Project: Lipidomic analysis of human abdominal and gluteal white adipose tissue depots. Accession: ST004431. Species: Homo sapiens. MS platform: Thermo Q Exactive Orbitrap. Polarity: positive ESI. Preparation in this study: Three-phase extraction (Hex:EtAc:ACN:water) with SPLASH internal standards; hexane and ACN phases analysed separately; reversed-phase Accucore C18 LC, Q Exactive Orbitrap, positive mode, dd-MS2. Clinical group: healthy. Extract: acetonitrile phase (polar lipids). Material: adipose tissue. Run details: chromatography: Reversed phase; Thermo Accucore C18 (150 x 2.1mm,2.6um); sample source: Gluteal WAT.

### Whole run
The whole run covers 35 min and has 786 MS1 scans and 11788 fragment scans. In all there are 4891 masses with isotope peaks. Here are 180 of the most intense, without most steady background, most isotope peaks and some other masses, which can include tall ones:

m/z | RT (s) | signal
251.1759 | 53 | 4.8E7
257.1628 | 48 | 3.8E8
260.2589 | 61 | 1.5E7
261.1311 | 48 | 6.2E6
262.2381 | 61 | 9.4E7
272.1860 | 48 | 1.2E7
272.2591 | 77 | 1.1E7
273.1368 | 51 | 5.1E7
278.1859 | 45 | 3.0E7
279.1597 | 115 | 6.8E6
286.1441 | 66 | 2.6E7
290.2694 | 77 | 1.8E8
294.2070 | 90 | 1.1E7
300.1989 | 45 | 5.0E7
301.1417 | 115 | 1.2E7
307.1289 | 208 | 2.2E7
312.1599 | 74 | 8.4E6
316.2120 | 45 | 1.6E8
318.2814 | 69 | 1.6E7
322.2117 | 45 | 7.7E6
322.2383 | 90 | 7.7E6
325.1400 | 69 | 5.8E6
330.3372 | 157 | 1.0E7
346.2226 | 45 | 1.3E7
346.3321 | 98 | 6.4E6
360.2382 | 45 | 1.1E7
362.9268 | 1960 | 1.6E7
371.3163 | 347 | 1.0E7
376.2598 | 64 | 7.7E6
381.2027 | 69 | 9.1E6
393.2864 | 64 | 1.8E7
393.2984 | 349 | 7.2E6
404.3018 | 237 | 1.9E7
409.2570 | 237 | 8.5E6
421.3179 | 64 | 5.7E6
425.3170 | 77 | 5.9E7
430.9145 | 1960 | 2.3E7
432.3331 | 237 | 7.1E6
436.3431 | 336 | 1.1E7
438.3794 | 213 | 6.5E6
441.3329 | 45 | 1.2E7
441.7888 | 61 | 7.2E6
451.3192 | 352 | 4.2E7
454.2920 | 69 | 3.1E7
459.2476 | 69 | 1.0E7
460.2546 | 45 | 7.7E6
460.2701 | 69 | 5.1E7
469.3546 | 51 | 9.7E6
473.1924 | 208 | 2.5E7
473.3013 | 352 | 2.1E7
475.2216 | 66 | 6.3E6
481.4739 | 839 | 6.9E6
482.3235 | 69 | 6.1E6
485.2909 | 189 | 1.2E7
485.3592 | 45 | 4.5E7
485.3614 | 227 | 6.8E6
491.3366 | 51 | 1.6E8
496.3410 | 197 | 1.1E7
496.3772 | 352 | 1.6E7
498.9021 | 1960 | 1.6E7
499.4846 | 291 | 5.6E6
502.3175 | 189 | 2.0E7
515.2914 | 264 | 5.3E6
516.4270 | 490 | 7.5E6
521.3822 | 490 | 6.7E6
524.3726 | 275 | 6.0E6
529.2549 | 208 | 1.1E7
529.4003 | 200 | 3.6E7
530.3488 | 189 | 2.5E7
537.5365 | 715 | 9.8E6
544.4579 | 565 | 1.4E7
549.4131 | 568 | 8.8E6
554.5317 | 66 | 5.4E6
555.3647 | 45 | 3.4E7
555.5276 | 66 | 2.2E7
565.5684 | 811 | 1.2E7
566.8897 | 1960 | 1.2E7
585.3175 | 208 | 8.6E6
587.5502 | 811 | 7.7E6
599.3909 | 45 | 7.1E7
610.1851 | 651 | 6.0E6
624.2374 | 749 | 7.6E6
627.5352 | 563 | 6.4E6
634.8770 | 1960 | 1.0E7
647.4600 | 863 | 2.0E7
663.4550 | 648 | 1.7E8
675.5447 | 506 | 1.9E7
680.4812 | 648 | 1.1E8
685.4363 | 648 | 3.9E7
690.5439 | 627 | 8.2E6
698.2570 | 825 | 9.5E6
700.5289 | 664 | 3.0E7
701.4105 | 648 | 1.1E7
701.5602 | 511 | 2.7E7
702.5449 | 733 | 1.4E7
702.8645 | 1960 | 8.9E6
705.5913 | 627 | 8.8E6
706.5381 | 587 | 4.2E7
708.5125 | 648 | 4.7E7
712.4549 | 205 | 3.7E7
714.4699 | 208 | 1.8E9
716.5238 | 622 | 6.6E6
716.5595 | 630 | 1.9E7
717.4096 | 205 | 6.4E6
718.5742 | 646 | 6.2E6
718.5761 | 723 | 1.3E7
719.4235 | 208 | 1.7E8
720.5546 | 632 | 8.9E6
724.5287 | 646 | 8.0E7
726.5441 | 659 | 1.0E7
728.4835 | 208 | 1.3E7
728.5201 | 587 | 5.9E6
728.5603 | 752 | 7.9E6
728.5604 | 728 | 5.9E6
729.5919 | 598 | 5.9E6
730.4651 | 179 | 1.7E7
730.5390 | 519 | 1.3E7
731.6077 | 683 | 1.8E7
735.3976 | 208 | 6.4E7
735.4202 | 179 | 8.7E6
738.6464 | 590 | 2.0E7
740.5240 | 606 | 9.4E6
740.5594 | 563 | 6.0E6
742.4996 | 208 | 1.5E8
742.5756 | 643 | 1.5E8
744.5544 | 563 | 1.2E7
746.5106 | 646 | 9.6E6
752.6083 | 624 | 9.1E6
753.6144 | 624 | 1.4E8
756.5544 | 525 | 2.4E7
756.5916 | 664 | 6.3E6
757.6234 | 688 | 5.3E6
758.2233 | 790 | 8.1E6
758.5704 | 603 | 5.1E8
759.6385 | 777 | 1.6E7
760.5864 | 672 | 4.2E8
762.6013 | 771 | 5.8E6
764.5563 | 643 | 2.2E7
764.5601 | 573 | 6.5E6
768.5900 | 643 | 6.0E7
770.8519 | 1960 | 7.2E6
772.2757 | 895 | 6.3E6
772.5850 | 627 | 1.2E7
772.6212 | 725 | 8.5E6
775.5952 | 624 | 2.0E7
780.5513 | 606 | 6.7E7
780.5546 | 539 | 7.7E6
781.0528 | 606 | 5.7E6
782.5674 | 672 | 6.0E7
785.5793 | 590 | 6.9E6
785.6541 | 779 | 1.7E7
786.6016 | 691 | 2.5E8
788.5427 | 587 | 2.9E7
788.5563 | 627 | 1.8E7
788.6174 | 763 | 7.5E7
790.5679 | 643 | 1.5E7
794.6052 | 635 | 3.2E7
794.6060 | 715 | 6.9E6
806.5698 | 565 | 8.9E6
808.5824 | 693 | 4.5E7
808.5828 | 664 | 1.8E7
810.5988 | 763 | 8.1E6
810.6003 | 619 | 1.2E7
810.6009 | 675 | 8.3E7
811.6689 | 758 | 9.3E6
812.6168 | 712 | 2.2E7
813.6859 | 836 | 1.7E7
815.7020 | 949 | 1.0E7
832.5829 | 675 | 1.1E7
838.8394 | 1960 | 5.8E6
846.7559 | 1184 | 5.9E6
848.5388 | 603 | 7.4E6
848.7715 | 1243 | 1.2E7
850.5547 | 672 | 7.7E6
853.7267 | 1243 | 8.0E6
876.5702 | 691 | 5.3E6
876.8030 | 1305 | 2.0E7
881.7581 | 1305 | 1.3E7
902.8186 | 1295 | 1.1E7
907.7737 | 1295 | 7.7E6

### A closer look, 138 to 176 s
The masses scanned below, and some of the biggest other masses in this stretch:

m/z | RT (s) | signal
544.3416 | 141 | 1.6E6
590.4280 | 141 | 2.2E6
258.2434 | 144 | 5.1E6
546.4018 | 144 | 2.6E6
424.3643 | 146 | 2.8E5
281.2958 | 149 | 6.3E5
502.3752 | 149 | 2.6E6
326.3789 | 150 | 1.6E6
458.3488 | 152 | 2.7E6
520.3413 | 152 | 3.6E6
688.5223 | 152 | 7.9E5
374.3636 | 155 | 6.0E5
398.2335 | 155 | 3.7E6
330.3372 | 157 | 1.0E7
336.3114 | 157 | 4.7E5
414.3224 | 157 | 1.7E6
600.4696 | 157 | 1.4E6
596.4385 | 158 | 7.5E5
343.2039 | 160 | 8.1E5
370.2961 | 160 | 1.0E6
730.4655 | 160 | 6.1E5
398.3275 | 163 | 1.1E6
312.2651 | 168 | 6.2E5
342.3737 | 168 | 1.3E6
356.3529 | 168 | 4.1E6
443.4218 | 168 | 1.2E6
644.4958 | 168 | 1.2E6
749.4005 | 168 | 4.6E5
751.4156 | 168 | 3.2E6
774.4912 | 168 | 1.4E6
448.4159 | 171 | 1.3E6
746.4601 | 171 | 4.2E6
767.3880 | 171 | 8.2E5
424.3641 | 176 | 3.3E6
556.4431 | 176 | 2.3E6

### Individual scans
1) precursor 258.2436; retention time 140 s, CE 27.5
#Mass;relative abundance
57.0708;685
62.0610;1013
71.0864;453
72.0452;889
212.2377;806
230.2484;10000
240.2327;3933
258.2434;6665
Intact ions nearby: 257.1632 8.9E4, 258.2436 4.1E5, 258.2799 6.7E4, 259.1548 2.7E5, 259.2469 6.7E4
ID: Ion C15H32NO2+, likely [M+H]+ of C15H31NO2; structure open. Likely class: Carboxylic acids and derivatives.
Assigned peaks: m/z 258.2434 C15H32NO2+ (precursor); m/z 240.2327 C15H30NO+ (loss of H2O); m/z 230.2484 C14H32NO+ (loss of CO); m/z 212.2377 C14H30N+ (loss of CH2O2); m/z 72.0452 C3H6NO+ (loss of C12H26O); m/z 71.0864 C5H11+ (loss of C10H21NO2); m/z 62.0610 C2H8NO+ (loss of C13H24O); m/z 57.0708 C4H9+
Candidates for C15H31NO2 [M+H]+, with the chance of each: CCCCCCCCCCCCN(C=O)CCO (in silico) (0.20); not listed (0.80)

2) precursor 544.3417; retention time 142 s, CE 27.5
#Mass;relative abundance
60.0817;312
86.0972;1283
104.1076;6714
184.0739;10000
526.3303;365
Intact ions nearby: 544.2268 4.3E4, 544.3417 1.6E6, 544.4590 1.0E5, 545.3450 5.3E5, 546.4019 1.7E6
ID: [M+H]+ of LPC 20:4, C28H50NO7P (rule-based lipid annotation). Double-bond position and branching are not determined.
Assigned peaks: m/z 184.0739 C5H15NO4P+; m/z 104.1076 C5H14NO+; m/z 86.0972 C5H12N+

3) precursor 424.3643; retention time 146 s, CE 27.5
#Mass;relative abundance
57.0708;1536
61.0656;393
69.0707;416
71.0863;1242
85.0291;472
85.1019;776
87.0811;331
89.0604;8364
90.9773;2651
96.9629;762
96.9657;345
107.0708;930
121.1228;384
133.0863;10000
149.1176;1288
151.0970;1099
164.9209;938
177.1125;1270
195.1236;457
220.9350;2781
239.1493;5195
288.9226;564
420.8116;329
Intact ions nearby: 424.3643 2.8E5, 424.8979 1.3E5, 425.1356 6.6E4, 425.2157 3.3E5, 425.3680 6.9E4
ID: Laureth-5, CCCCCCCCCCCCOCCOCCOCCOCCOCCO or a close isomer (C22H46O6, [M+NH4]+). Likely class: Organooxygen compounds.
Assigned peaks: m/z 239.1493 C10H23O6+ (loss of C12H27N); m/z 195.1236 C8H19O5+; m/z 151.0970 C6H15O4+; m/z 149.1176 C7H17O3+; m/z 107.0708 C4H11O3+; m/z 85.1019 C6H13+; m/z 85.0291 C4H5O2+; m/z 71.0863 C5H11+; m/z 69.0707 C5H9+; m/z 57.0708 C4H9+
Candidates for C22H46O6 [M+NH4]+, with the chance of each: Laureth-5, CCCCCCCCCCCCOCCOCCOCCOCCOCCO (0.31); CCCCCCCCCCC(C)OCCOCCOCCOCCOCCO (0.11); not listed (0.58)

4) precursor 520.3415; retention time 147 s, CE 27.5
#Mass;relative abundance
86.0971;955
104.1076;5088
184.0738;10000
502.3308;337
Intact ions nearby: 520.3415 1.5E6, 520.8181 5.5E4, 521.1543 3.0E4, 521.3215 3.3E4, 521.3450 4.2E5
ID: lysophosphatidylcholine; LPC 18:2; C26H50NO7P; [M+H]+.
Assigned peaks: m/z 184.0738 C5H15NO4P+; m/z 104.1076 C5H14NO+; m/z 86.0971 C5H12N+

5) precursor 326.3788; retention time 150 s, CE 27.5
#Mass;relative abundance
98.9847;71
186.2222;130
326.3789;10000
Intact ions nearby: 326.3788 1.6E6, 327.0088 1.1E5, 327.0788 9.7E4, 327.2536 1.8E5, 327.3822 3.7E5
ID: Didecyl-dimethylammonium, CCCCCCCCCC[N+](C)(C)CCCCCCCCCC or a close isomer (C22H48N, [M]+). Likely class: Organonitrogen compounds.
Assigned peaks: m/z 326.3789 C22H48N+ (precursor); m/z 186.2222 C12H28N+ (loss of C10H20)

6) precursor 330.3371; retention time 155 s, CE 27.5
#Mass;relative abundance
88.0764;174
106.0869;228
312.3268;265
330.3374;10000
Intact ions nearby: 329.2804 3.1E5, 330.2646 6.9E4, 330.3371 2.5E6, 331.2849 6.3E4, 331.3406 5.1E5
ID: Ion formula C20H44NO2+; adduct and structure open.
Assigned peaks: m/z 330.3374 C20H44NO2+ (precursor); m/z 312.3268 C20H42NO+ (loss of H2O)

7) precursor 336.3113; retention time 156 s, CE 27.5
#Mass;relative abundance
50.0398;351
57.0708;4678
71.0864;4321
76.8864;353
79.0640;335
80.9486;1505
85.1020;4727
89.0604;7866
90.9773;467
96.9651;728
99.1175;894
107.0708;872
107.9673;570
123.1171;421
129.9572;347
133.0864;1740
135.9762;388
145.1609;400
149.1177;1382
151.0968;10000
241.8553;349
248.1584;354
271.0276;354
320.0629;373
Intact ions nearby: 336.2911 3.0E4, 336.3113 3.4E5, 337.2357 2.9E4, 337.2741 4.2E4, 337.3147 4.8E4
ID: Triethylene Glycol Monododecyl Ether, CCCCCCCCCCCCOCCOCCOCCO or a close isomer (C18H38O4, [M+NH4]+). Likely class: Organooxygen compounds.
Assigned peaks: m/z 151.0968 C6H15O4+ (loss of C12H27N); m/z 149.1177 C7H17O3+ (loss of C11H25NO); m/z 123.1171 C9H15+; m/z 107.0708 C4H11O3+; m/z 99.1175 C7H15+; m/z 85.1020 C6H13+; m/z 71.0864 C5H11+; m/z 57.0708 C4H9+
Candidates for C18H38O4 [M+NH4]+, with the chance of each: Triethylene Glycol Monododecyl Ether, CCCCCCCCCCCCOCCOCCOCCO (0.38); 2-[2-[2-(10-methylundecoxy)ethoxy]ethoxy]ethanol, CC(C)CCCCCCCCCOCCOCCOCCO (0.03); not listed (0.59)

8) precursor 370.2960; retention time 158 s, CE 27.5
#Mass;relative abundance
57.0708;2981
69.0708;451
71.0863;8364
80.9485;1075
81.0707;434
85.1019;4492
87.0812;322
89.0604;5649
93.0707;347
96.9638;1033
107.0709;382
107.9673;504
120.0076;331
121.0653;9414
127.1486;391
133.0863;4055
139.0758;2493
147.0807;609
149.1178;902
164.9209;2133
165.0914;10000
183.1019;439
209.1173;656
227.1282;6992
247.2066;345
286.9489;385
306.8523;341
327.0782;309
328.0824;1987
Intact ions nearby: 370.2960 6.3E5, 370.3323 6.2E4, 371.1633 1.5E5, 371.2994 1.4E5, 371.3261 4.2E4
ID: Ion C21H40NO4+, likely [M+NH4]+ of C21H36O4; structure open.
Assigned peaks: m/z 227.1282 C12H19O4+ (loss of C9H21N); m/z 183.1019 C10H15O3+ (loss of C11H25NO); m/z 165.0914 C10H13O2+; m/z 149.1178 C7H17O3+; m/z 147.0807 C10H11O+; m/z 139.0758 C8H11O2+; m/z 121.0653 C8H9O+; m/z 85.1019 C6H13+; m/z 81.0707 C6H9+; m/z 71.0863 C5H11+; m/z 69.0708 C5H9+; m/z 57.0708 C4H9+

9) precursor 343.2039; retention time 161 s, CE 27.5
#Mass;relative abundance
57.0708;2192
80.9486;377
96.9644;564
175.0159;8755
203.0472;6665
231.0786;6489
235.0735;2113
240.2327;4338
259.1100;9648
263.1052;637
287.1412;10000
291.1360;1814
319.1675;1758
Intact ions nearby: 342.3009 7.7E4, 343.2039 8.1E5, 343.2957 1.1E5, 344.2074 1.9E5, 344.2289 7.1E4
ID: Ion C18H32O4P+, likely [M+H]+ of C18H31O4P; structure open.
Assigned peaks: m/z 287.1412 C14H24O4P+ (loss of C4H8); m/z 259.1100 C12H20O4P+ (loss of C6H12); m/z 231.0786 C10H16O4P+ (loss of C8H16); m/z 203.0472 C8H12O4P+ (loss of C10H20); m/z 175.0159 C6H8O4P+ (loss of C12H24); m/z 57.0708 C4H9+
Candidates for C18H31O4P [M+H]+, with the chance of each: (2,4-ditert-butylphenyl) diethyl phosphate, CCOP(=O)(OCC)Oc1ccc(C(C)(C)C)cc1C(C)(C)C (0.33); 2,6-ditert-butyl-4-diethoxyphosphorylphenol, CCOP(=O)(OCC)c1cc(C(C)(C)C)c(O)c(C(C)(C)C)c1 (0.13); not listed (0.54)

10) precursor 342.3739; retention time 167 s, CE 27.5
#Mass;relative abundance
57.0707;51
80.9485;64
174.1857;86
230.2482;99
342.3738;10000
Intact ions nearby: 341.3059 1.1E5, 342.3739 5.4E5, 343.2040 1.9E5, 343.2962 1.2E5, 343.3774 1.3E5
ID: Ion formula probably C22H48NO+.
Assigned peaks: m/z 342.3738 C22H48NO+ (precursor); m/z 230.2482 C14H32NO+ (loss of C8H16); m/z 174.1857 C10H24NO+ (loss of C12H24); m/z 57.0707 C4H9+
Candidates for C22H47NO [M+H]+, with the chance of each: N-decyl-2-methylundecan-2-amine oxide, CCCCCCCCCC[NH+]([O-])C(C)(C)CCCCCCCCC (0.24); not listed (0.76)

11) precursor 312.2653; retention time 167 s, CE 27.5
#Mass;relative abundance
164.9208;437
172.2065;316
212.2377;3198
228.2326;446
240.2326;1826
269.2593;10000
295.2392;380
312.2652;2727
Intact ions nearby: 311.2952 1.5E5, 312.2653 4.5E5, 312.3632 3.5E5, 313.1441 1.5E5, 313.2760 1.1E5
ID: Ion formula probably C17H34N3O2+. The spectrum may be mixed.
Assigned peaks: m/z 312.2652 C17H34N3O2+ (precursor); m/z 269.2593 C16H33N2O+ (loss of HNCO); m/z 240.2326 C15H30NO+ (loss of C2H4N2O); m/z 228.2326 C14H30NO+ (loss of C3H4N2O); m/z 212.2377 C14H30N+ (loss of C3H4N2O2)

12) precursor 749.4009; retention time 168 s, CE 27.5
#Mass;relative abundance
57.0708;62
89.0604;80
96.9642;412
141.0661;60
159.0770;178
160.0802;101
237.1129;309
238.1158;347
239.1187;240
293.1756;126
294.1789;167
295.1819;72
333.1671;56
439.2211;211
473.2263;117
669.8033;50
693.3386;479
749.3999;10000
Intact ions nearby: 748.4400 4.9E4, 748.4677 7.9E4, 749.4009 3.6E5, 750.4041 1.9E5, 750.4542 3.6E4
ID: Mass differences fit C4H8 to 693.3386. Low-mass fragments fit 159.0770 C6H11N2O3+, 141.0661 C6H9N2O2+, 89.0604 C4H9O2+. Possible markers: 89.0604 (polyethylene glycol unit).

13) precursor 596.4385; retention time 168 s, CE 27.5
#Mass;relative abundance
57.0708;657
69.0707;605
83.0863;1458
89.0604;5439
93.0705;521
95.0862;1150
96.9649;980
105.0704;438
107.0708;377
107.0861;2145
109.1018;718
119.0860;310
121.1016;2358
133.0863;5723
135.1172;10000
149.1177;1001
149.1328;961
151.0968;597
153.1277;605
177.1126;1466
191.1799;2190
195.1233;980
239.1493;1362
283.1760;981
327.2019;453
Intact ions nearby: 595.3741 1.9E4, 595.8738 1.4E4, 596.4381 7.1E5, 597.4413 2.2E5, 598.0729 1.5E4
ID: Ion formula probably C30H62NO10+.
Assigned peaks: m/z 327.2019 C14H31O8+; m/z 283.1760 C12H27O7+; m/z 239.1493 C10H23O6+; m/z 195.1233 C8H19O5+; m/z 191.1799 C14H23+; m/z 177.1126 C8H17O4+; m/z 153.1277 C10H17O+; m/z 151.0968 C6H15O4+; m/z 149.1328 C11H17+; m/z 149.1177 C7H17O3+; m/z 135.1172 C10H15+; m/z 133.0863 C6H13O3+; m/z 121.1016 C9H13+; m/z 109.1018 C8H13+; m/z 107.0861 C8H11+; m/z 105.0704 C8H9+; m/z 95.0862 C7H11+; m/z 93.0705 C7H9+; m/z 89.0604 C4H9O2+; m/z 83.0863 C6H11+; m/z 69.0707 C5H9+; m/z 57.0708 C4H9+

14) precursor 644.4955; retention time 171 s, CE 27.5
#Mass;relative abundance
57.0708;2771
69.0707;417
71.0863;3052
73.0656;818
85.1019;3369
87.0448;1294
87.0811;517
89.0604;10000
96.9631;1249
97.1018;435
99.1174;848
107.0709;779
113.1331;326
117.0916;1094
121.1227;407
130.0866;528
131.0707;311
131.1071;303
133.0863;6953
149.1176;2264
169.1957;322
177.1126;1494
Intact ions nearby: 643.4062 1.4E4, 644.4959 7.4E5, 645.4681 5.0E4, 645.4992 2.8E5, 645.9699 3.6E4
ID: Ion formula C32H70NO11+; adduct and structure open. Likely class: Organooxygen compounds.
Assigned peaks: m/z 177.1126 C8H17O4+; m/z 149.1176 C7H17O3+; m/z 133.0863 C6H13O3+; m/z 117.0916 C6H13O2+; m/z 107.0709 C4H11O3+; m/z 99.1174 C7H15+; m/z 97.1018 C7H13+; m/z 89.0604 C4H9O2+; m/z 87.0811 C5H11O+; m/z 87.0448 C4H7O2+; m/z 85.1019 C6H13+; m/z 73.0656 C4H9O+; m/z 71.0863 C5H11+; m/z 69.0707 C5H9+; m/z 57.0708 C4H9+

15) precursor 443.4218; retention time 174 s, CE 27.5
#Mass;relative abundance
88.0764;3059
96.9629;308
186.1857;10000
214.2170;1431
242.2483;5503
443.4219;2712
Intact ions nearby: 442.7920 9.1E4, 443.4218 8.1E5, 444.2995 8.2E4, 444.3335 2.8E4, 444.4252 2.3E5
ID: Formula C26H54N2O3 ([M+H]+), rings plus double bonds: 1. No structure assigned.
Assigned peaks: m/z 443.4219 C26H55N2O3+ (precursor); m/z 242.2483 C15H32NO+; m/z 214.2170 C13H28NO+; m/z 186.1857 C11H24NO+; m/z 88.0764 C4H10NO+

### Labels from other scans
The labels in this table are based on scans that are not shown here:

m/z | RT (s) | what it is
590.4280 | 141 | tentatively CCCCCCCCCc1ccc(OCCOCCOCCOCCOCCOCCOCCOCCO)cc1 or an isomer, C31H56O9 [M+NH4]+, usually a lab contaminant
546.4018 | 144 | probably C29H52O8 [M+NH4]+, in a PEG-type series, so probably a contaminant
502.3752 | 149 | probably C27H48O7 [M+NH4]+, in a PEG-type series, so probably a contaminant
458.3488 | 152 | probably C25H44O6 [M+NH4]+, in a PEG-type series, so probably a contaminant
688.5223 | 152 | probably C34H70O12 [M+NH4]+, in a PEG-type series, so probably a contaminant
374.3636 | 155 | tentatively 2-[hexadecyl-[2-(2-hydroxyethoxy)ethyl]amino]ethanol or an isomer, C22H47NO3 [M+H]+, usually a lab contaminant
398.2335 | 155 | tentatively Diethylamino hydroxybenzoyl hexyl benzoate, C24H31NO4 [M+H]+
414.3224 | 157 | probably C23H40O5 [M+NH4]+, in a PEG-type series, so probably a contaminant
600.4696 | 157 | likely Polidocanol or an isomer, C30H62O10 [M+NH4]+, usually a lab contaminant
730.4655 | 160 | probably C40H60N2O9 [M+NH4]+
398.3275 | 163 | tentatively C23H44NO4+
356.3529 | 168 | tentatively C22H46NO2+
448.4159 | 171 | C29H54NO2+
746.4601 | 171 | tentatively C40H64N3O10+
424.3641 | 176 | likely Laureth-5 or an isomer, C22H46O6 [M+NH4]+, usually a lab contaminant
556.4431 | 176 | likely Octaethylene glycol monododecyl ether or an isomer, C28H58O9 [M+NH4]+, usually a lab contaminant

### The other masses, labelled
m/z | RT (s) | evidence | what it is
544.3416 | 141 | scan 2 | LPC 20:4, C28H50NO7P [M+H]+
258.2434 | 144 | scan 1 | probably C15H31NO2 [M+H]+
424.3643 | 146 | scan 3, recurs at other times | Laureth-5 or an isomer, C22H46O6 [M+NH4]+, usually a lab contaminant (perhaps background, or a peak's tail)
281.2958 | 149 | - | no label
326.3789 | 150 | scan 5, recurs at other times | Didecyl-dimethylammonium or an isomer, C22H48N [M]+, usually a lab contaminant (perhaps background, or a peak's tail)
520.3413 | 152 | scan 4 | LPC 18:2, C26H50NO7P [M+H]+
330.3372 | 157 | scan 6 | C20H44NO2+
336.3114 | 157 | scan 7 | Triethylene Glycol Monododecyl Ether or an isomer, C18H38O4 [M+NH4]+, usually a lab contaminant
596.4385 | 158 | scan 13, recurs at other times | tentatively C30H62NO10+ (perhaps background, or a peak's tail)
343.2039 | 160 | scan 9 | probably C18H31O4P [M+H]+
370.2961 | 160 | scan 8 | probably C21H36O4 [M+NH4]+, in a PEG-type series, so probably a contaminant
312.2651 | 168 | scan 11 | tentatively C17H34N3O2+ (the spectrum may be mixed)
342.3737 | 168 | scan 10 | tentatively C22H48NO+
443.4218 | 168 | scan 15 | probably C26H54N2O3 [M+H]+
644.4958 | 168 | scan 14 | C32H70NO11+, in a PEG-type series, so probably a contaminant
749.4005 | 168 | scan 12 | no label
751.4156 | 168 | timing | probably [M+Na]+ of the molecule that gives 746.4601 (tentatively C40H60N2O10)
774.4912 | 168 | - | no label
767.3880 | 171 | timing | probably [M+K]+ of the molecule that gives 746.4601 (tentatively C40H60N2O10)

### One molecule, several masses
- At 171 s, 3 masses probably come from one molecule, C40H60N2O10: 746.4601 [M+NH4]+, 751.4156 [M+Na]+ and 767.3880 [M+K]+.